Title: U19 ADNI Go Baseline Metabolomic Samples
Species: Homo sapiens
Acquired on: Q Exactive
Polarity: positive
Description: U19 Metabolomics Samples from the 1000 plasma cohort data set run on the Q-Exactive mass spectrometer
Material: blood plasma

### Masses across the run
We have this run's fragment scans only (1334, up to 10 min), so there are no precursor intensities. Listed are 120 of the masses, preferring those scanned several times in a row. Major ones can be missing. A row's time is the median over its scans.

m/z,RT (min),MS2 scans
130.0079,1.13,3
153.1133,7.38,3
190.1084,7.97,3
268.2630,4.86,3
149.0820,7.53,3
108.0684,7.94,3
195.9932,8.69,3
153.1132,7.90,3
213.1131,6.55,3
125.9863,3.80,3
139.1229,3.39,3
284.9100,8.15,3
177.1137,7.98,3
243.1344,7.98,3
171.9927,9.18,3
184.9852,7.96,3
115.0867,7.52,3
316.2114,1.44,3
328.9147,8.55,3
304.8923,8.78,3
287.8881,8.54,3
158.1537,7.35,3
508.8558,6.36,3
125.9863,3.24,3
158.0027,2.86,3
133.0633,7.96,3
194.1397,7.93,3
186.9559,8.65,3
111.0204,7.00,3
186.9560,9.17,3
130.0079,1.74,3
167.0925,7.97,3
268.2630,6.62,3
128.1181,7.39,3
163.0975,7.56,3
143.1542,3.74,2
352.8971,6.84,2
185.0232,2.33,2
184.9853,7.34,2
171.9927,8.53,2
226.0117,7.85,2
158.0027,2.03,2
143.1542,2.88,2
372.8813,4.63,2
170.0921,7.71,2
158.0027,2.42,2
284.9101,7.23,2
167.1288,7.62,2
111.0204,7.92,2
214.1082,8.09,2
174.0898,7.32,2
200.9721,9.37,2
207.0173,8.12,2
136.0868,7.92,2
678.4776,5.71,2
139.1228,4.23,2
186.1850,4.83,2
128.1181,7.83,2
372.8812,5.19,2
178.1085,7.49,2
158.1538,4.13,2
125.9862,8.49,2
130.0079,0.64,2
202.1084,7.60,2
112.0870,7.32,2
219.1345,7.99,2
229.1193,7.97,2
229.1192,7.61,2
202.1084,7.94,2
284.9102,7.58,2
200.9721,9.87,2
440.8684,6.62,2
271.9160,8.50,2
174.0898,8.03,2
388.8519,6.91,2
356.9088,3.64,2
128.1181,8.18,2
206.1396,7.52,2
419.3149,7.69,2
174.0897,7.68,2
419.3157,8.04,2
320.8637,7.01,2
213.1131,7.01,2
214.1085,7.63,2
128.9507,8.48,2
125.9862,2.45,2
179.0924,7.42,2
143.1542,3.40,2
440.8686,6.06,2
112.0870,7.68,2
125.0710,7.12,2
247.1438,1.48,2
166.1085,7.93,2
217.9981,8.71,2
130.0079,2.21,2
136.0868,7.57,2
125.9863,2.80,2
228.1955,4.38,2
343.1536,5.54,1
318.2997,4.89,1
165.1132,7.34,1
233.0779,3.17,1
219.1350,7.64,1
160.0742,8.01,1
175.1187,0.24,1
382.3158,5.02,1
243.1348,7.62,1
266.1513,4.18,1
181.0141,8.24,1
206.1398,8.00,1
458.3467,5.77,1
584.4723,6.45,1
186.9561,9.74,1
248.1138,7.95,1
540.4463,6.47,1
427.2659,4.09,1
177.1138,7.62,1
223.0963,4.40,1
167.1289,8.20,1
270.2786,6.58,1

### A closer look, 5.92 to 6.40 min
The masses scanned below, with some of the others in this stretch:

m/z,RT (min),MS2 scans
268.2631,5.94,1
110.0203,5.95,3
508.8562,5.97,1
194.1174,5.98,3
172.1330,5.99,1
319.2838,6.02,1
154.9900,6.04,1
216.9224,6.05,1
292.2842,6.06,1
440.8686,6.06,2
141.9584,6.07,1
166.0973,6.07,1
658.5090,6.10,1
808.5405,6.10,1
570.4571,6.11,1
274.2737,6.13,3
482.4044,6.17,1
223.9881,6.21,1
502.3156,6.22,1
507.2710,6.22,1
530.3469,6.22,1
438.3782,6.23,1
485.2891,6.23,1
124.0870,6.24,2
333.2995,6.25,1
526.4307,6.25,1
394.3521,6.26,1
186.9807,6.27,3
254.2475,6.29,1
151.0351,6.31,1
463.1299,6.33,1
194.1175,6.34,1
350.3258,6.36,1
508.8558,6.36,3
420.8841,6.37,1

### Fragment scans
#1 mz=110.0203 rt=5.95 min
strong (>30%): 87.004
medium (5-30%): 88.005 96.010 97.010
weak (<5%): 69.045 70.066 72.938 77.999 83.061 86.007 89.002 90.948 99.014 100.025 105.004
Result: Likely inorganic or metal-containing ion. (p = 0.91)

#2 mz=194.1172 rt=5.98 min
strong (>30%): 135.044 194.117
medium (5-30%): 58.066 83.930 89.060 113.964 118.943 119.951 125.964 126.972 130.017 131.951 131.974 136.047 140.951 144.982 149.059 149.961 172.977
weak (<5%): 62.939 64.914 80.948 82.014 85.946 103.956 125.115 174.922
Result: The ion is C11H16NO2+. A better scan would help confirm this.

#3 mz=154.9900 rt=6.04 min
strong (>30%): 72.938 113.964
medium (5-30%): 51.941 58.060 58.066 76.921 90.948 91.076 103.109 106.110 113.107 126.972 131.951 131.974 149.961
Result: Likely inorganic or metal-containing ion. (p = 0.80)

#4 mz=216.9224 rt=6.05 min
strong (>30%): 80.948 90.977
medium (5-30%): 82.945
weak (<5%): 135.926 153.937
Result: Likely salt cluster ion: C2O2ClF3Na3+. (p = 0.97)

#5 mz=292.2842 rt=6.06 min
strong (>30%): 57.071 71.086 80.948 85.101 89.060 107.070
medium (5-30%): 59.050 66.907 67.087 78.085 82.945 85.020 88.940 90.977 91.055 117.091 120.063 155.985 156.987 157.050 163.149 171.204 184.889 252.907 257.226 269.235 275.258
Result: [M+NH4]+ of C16H34O3; a weak lead is 2-(2-dodecoxyethoxy)ethanol, CCCCCCCCCCCCOCCOCCO or something close to it. (p = 0.57). Likely class: Organooxygen compounds.
Peak formulas, by exact mass: 57.071 C4H9+; 59.050 C3H7O+; 71.086 C5H11+; 85.101 C6H13+; 107.070 C4H11O3+ (C12H27N lost); 117.091 C6H13O2+; 275.258 C16H35O3+ (NH3 lost)

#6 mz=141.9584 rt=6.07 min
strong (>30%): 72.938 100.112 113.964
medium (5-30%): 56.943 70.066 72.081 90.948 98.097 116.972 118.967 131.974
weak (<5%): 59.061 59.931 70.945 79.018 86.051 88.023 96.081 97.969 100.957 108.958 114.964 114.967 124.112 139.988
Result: Likely inorganic or metal-containing ion. A better scan would help confirm this. (p = 0.78)

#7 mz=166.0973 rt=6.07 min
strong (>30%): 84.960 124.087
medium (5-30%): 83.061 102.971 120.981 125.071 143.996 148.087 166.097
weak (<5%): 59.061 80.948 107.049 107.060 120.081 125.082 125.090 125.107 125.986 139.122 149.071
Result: Ion C8H12N3O+, likely [M+H]+ of C8H11N3O; structure open. Much of the strong signal is not assigned to this ion.

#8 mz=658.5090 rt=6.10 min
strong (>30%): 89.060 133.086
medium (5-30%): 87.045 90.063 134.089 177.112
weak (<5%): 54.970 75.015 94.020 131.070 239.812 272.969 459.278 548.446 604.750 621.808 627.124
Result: Ion C33H72NO11+, likely [M+NH4]+ of C33H68O11; structure open. (p = 0.77). Likely class: Organooxygen compounds.
Peak formulas, by exact mass: 87.045 C4H7O2+; 89.060 C4H9O2+; 131.070 C6H11O3+; 133.086 C6H13O3+; 177.112 C8H17O4+
Chance of each structure for C33H68O11 [M+NH4]+: 0.23 C13-Alcohol-10-ethoxylate, CCCCCCCCCCCCCOCCOCCOCCOCCOCCOCCOCCOCCOCCOCCO; 0.20 CCCCCCCCCCCC(C)OCCOCCOCCOCCOCCOCCOCCOCCOCCOCCO; 0.05 CC(C)CCCCCCCCCCOCCOCCOCCOCCOCCOCCOCCOCCOCCOCCO; 0.52 none of these

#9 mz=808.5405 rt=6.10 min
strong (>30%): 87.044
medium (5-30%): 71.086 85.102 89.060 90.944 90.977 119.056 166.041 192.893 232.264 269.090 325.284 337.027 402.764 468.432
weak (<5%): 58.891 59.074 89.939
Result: Small ions: 89.060 C4H9O2+, 87.044 C4H7O2+, 85.102 C6H13+. Formula: undetermined. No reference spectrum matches.

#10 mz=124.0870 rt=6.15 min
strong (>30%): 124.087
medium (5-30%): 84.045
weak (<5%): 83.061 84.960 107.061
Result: Ion formula probably C6H10N3+.

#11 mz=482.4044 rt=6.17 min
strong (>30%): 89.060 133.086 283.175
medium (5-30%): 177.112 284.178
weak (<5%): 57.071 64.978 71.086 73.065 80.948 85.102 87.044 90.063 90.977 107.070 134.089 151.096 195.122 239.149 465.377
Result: Ion C25H56NO7+, likely [M+NH4]+ of C25H52O7; structure open. (p = 0.88). Likely class: Organooxygen compounds.
Peak formulas, by exact mass: 283.175 C12H27O7+ (C13H29N lost)
Chance of each structure for C25H52O7 [M+NH4]+: 0.27 CCCCCCCCCCCCCOCCOCCOCCOCCOCCOCCO; 0.08 CCCCCCCCCCCC(C)OCCOCCOCCOCCOCCOCCO (in silico); 0.65 none of these

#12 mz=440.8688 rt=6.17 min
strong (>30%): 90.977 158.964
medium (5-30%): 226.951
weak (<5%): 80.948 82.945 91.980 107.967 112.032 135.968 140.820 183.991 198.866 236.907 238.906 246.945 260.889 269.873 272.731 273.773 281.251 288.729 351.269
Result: Likely inorganic or metal-containing ion. (p = 0.80)

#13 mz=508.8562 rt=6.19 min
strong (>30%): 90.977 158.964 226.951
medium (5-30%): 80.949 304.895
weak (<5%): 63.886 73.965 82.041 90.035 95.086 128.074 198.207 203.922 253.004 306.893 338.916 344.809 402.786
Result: Likely inorganic or metal-containing ion. (p = 0.80)

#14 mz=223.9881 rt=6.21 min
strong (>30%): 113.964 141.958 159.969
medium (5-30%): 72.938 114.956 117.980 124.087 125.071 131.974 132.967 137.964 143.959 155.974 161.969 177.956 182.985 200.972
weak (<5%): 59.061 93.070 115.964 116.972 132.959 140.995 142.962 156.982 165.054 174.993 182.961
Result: Likely inorganic or metal-containing ion. (p = 0.80)

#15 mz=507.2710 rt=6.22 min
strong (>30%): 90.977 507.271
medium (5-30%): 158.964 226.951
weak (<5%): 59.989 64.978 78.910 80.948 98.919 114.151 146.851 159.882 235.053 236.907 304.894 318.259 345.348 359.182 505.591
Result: The ion is C29H40NaO6+. Another ion of the same compound would help confirm this.

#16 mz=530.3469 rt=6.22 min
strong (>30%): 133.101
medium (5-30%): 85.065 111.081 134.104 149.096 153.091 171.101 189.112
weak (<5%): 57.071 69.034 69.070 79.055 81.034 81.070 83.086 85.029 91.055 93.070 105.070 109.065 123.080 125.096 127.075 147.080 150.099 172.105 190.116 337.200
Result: Ion C31H48NO6+, likely [M+NH4]+ of C31H44O6; structure open. (p = 0.89). Likely class: Benzene and substituted derivatives.
Peak formulas, by exact mass: 85.065 C5H9O+; 91.055 C7H7+; 111.081 C7H11O+; 127.075 C7H11O2+; 133.101 C10H13+; 149.096 C10H13O+; 153.091 C9H13O2+; 171.101 C9H15O3+; 189.112 C9H17O4+

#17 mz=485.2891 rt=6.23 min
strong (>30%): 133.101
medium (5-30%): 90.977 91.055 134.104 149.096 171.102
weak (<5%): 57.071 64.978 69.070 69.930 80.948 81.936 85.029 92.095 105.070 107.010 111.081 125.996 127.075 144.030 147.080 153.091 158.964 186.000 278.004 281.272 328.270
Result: [M+H]+ of C29H40O6, probably CCCc1ccc(C2OC(C(O)CO)C3OC(c4ccc(CCC)cc4)OC(CCC)C3O2)cc1. (p = 0.72).
Peak formulas, by exact mass: 91.055 C7H7+ benzyl/tropylium; 133.101 C10H13+; 149.096 C10H13O+; 171.102 C9H15O3+
Chance of each structure for C29H40O6 [M+H]+: 0.72 CCCc1ccc(C2OC(C(O)CO)C3OC(c4ccc(CCC)cc4)OC(CCC)C3O2)cc1; 0.28 none of these

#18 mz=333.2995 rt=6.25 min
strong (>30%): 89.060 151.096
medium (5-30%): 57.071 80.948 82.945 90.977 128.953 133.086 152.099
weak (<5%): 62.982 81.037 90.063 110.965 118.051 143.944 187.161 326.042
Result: Ion formula probably C19H41O4+. Another ion of the same compound would help confirm this. (p = 0.80).
Peak formulas, by exact mass: 57.071 C4H9+; 151.096 C6H15O4+ (C13H26 lost)

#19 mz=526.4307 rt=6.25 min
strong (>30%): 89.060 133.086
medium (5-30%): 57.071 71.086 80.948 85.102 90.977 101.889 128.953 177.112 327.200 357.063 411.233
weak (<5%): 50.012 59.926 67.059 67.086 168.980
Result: [M+NH4]+ of C27H56O8; a weak lead is CCCCCCCCCCCCCOCCOCCOCCOCCOCCOCCOCCO or something close to it. (p = 0.68). Likely class: Organooxygen compounds.
Peak formulas, by exact mass: 57.071 C4H9+; 71.086 C5H11+; 85.102 C6H13+

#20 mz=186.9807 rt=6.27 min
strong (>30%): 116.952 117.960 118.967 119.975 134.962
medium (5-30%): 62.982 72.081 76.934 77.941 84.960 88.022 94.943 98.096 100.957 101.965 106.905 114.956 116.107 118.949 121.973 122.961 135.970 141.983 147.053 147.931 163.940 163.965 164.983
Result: Likely inorganic or metal-containing ion. (p = 0.80)

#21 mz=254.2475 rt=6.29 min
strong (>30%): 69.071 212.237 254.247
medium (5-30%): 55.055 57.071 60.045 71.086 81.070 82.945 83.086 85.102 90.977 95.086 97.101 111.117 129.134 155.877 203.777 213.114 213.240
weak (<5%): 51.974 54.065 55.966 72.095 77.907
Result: Ion C16H32NO+, likely [M+H]+ of C16H31NO; structure open. (p = 0.78).
Peak formulas, by exact mass: 55.055 C4H7+ (C12H25NO lost); 57.071 C4H9+ (C12H23NO lost); 60.045 C2H6NO+ (C14H26 lost); 69.071 C5H9+ (C11H23NO lost); 71.086 C5H11+ (C11H21NO lost); 81.070 C6H9+ (C10H23NO lost); 83.086 C6H11+ (C10H21NO lost); 85.102 C6H13+ (C10H19NO lost); 95.086 C7H11+ (C9H21NO lost); 97.101 C7H13+ (C9H19NO lost); 111.117 C8H15+ (C8H17NO lost); 212.237 C14H30N+ (C2H2O lost); 254.247 C16H32NO+ precursor

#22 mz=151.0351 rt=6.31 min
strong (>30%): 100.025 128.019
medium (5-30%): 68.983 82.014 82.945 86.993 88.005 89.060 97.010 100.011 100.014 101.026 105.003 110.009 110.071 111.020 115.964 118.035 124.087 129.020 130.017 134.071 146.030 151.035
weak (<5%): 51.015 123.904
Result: Likely magnesium adduct ion: MgC5H7N2O2+. A better scan would help confirm this. (p = 0.80)

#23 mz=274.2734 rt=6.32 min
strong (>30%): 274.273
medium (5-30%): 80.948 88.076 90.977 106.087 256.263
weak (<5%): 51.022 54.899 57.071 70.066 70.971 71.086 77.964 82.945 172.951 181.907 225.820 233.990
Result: The ion is C16H36NO2+.

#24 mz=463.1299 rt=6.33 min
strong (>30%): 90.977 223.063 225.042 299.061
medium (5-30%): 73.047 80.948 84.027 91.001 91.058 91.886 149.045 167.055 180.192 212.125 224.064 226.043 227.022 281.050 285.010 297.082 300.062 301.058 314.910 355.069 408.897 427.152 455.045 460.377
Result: Small ions: 149.045 C5H9O5+. Formula: undetermined. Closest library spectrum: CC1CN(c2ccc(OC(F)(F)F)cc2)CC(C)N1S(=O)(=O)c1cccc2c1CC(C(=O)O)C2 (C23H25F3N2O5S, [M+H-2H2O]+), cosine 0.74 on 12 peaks; too weak to name it.

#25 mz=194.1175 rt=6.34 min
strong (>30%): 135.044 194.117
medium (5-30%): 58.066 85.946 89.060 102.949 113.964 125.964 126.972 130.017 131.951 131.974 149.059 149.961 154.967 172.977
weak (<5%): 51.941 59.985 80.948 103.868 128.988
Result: The ion is C11H16NO2+. A better scan would help confirm this.

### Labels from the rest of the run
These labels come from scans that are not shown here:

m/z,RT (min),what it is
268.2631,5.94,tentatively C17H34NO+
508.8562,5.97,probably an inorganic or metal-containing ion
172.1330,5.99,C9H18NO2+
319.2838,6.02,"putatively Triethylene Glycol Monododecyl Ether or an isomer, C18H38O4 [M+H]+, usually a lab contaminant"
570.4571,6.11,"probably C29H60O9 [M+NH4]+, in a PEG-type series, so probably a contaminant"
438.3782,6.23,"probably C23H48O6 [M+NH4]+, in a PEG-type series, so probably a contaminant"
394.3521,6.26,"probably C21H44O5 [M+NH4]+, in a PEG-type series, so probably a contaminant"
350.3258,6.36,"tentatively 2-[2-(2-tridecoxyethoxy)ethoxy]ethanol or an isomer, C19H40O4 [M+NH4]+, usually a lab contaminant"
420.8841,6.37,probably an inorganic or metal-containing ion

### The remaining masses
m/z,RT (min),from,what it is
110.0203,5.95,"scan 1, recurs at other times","probably an inorganic or metal-containing ion (perhaps background, or a peak's tail)"
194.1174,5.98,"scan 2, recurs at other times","probably C11H16NO2+ (perhaps background, or a peak's tail)"
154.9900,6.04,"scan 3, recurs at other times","probably an inorganic or metal-containing ion (perhaps background, or a peak's tail)"
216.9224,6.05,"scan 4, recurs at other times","probably a salt cluster ion (perhaps background, or a peak's tail)"
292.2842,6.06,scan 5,"tentatively 2-(2-dodecoxyethoxy)ethanol or an isomer, C16H34O3 [M+NH4]+, usually a lab contaminant"
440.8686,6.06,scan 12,probably an inorganic or metal-containing ion
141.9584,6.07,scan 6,probably an inorganic or metal-containing ion
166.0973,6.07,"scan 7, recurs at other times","probably C8H11N3O [M+H]+ (the spectrum may be mixed) (perhaps background, or a peak's tail)"
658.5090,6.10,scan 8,probably C33H68O11 [M+NH4]+
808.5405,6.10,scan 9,unlabelled
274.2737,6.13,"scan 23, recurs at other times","probably C16H36NO2+ (perhaps background, or a peak's tail)"
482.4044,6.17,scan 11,"probably C25H52O7 [M+NH4]+, in a PEG-type series, so probably a contaminant"
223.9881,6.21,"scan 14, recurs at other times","probably an inorganic or metal-containing ion (perhaps background, or a peak's tail)"
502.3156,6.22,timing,probably [M+NH4]+ of the molecule that gives 485.2891 (C29H40O6)
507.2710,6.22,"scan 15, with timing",probably [M+Na]+ of the molecule that gives 485.2891 (C29H40O6)
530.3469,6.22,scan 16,probably C31H44O6 [M+NH4]+
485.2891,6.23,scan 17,"likely CCCc1ccc(C2OC(C(O)CO)C3OC(c4ccc(CCC)cc4)OC(CCC)C3O2)cc1, C29H40O6 [M+H]+"
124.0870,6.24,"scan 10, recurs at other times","tentatively C6H10N3+ (perhaps background, or a peak's tail)"
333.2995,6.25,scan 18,tentatively C19H41O4+
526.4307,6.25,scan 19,"tentatively CCCCCCCCCCCCCOCCOCCOCCOCCOCCOCCOCCO or an isomer, C27H56O8 [M+NH4]+, usually a lab contaminant"
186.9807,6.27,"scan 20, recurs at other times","probably an inorganic or metal-containing ion (perhaps background, or a peak's tail)"
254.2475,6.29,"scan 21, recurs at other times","probably C16H31NO [M+H]+ (perhaps background, or a peak's tail)"
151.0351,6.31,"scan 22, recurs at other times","probably a magnesium adduct ion (perhaps background, or a peak's tail)"
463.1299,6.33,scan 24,unlabelled
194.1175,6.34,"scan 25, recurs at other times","probably C11H16NO2+ (perhaps background, or a peak's tail)"
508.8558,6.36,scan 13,probably an inorganic or metal-containing ion

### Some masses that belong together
- At 6.23 min, 3 masses probably come from one molecule, likely CCCc1ccc(C2OC(C(O)CO)C3OC(c4ccc(CCC)cc4)OC(CCC)C3O2)cc1 (C29H40O6): 485.2891 [M+H]+, 507.2710 [M+Na]+ and 502.3156 [M+NH4]+.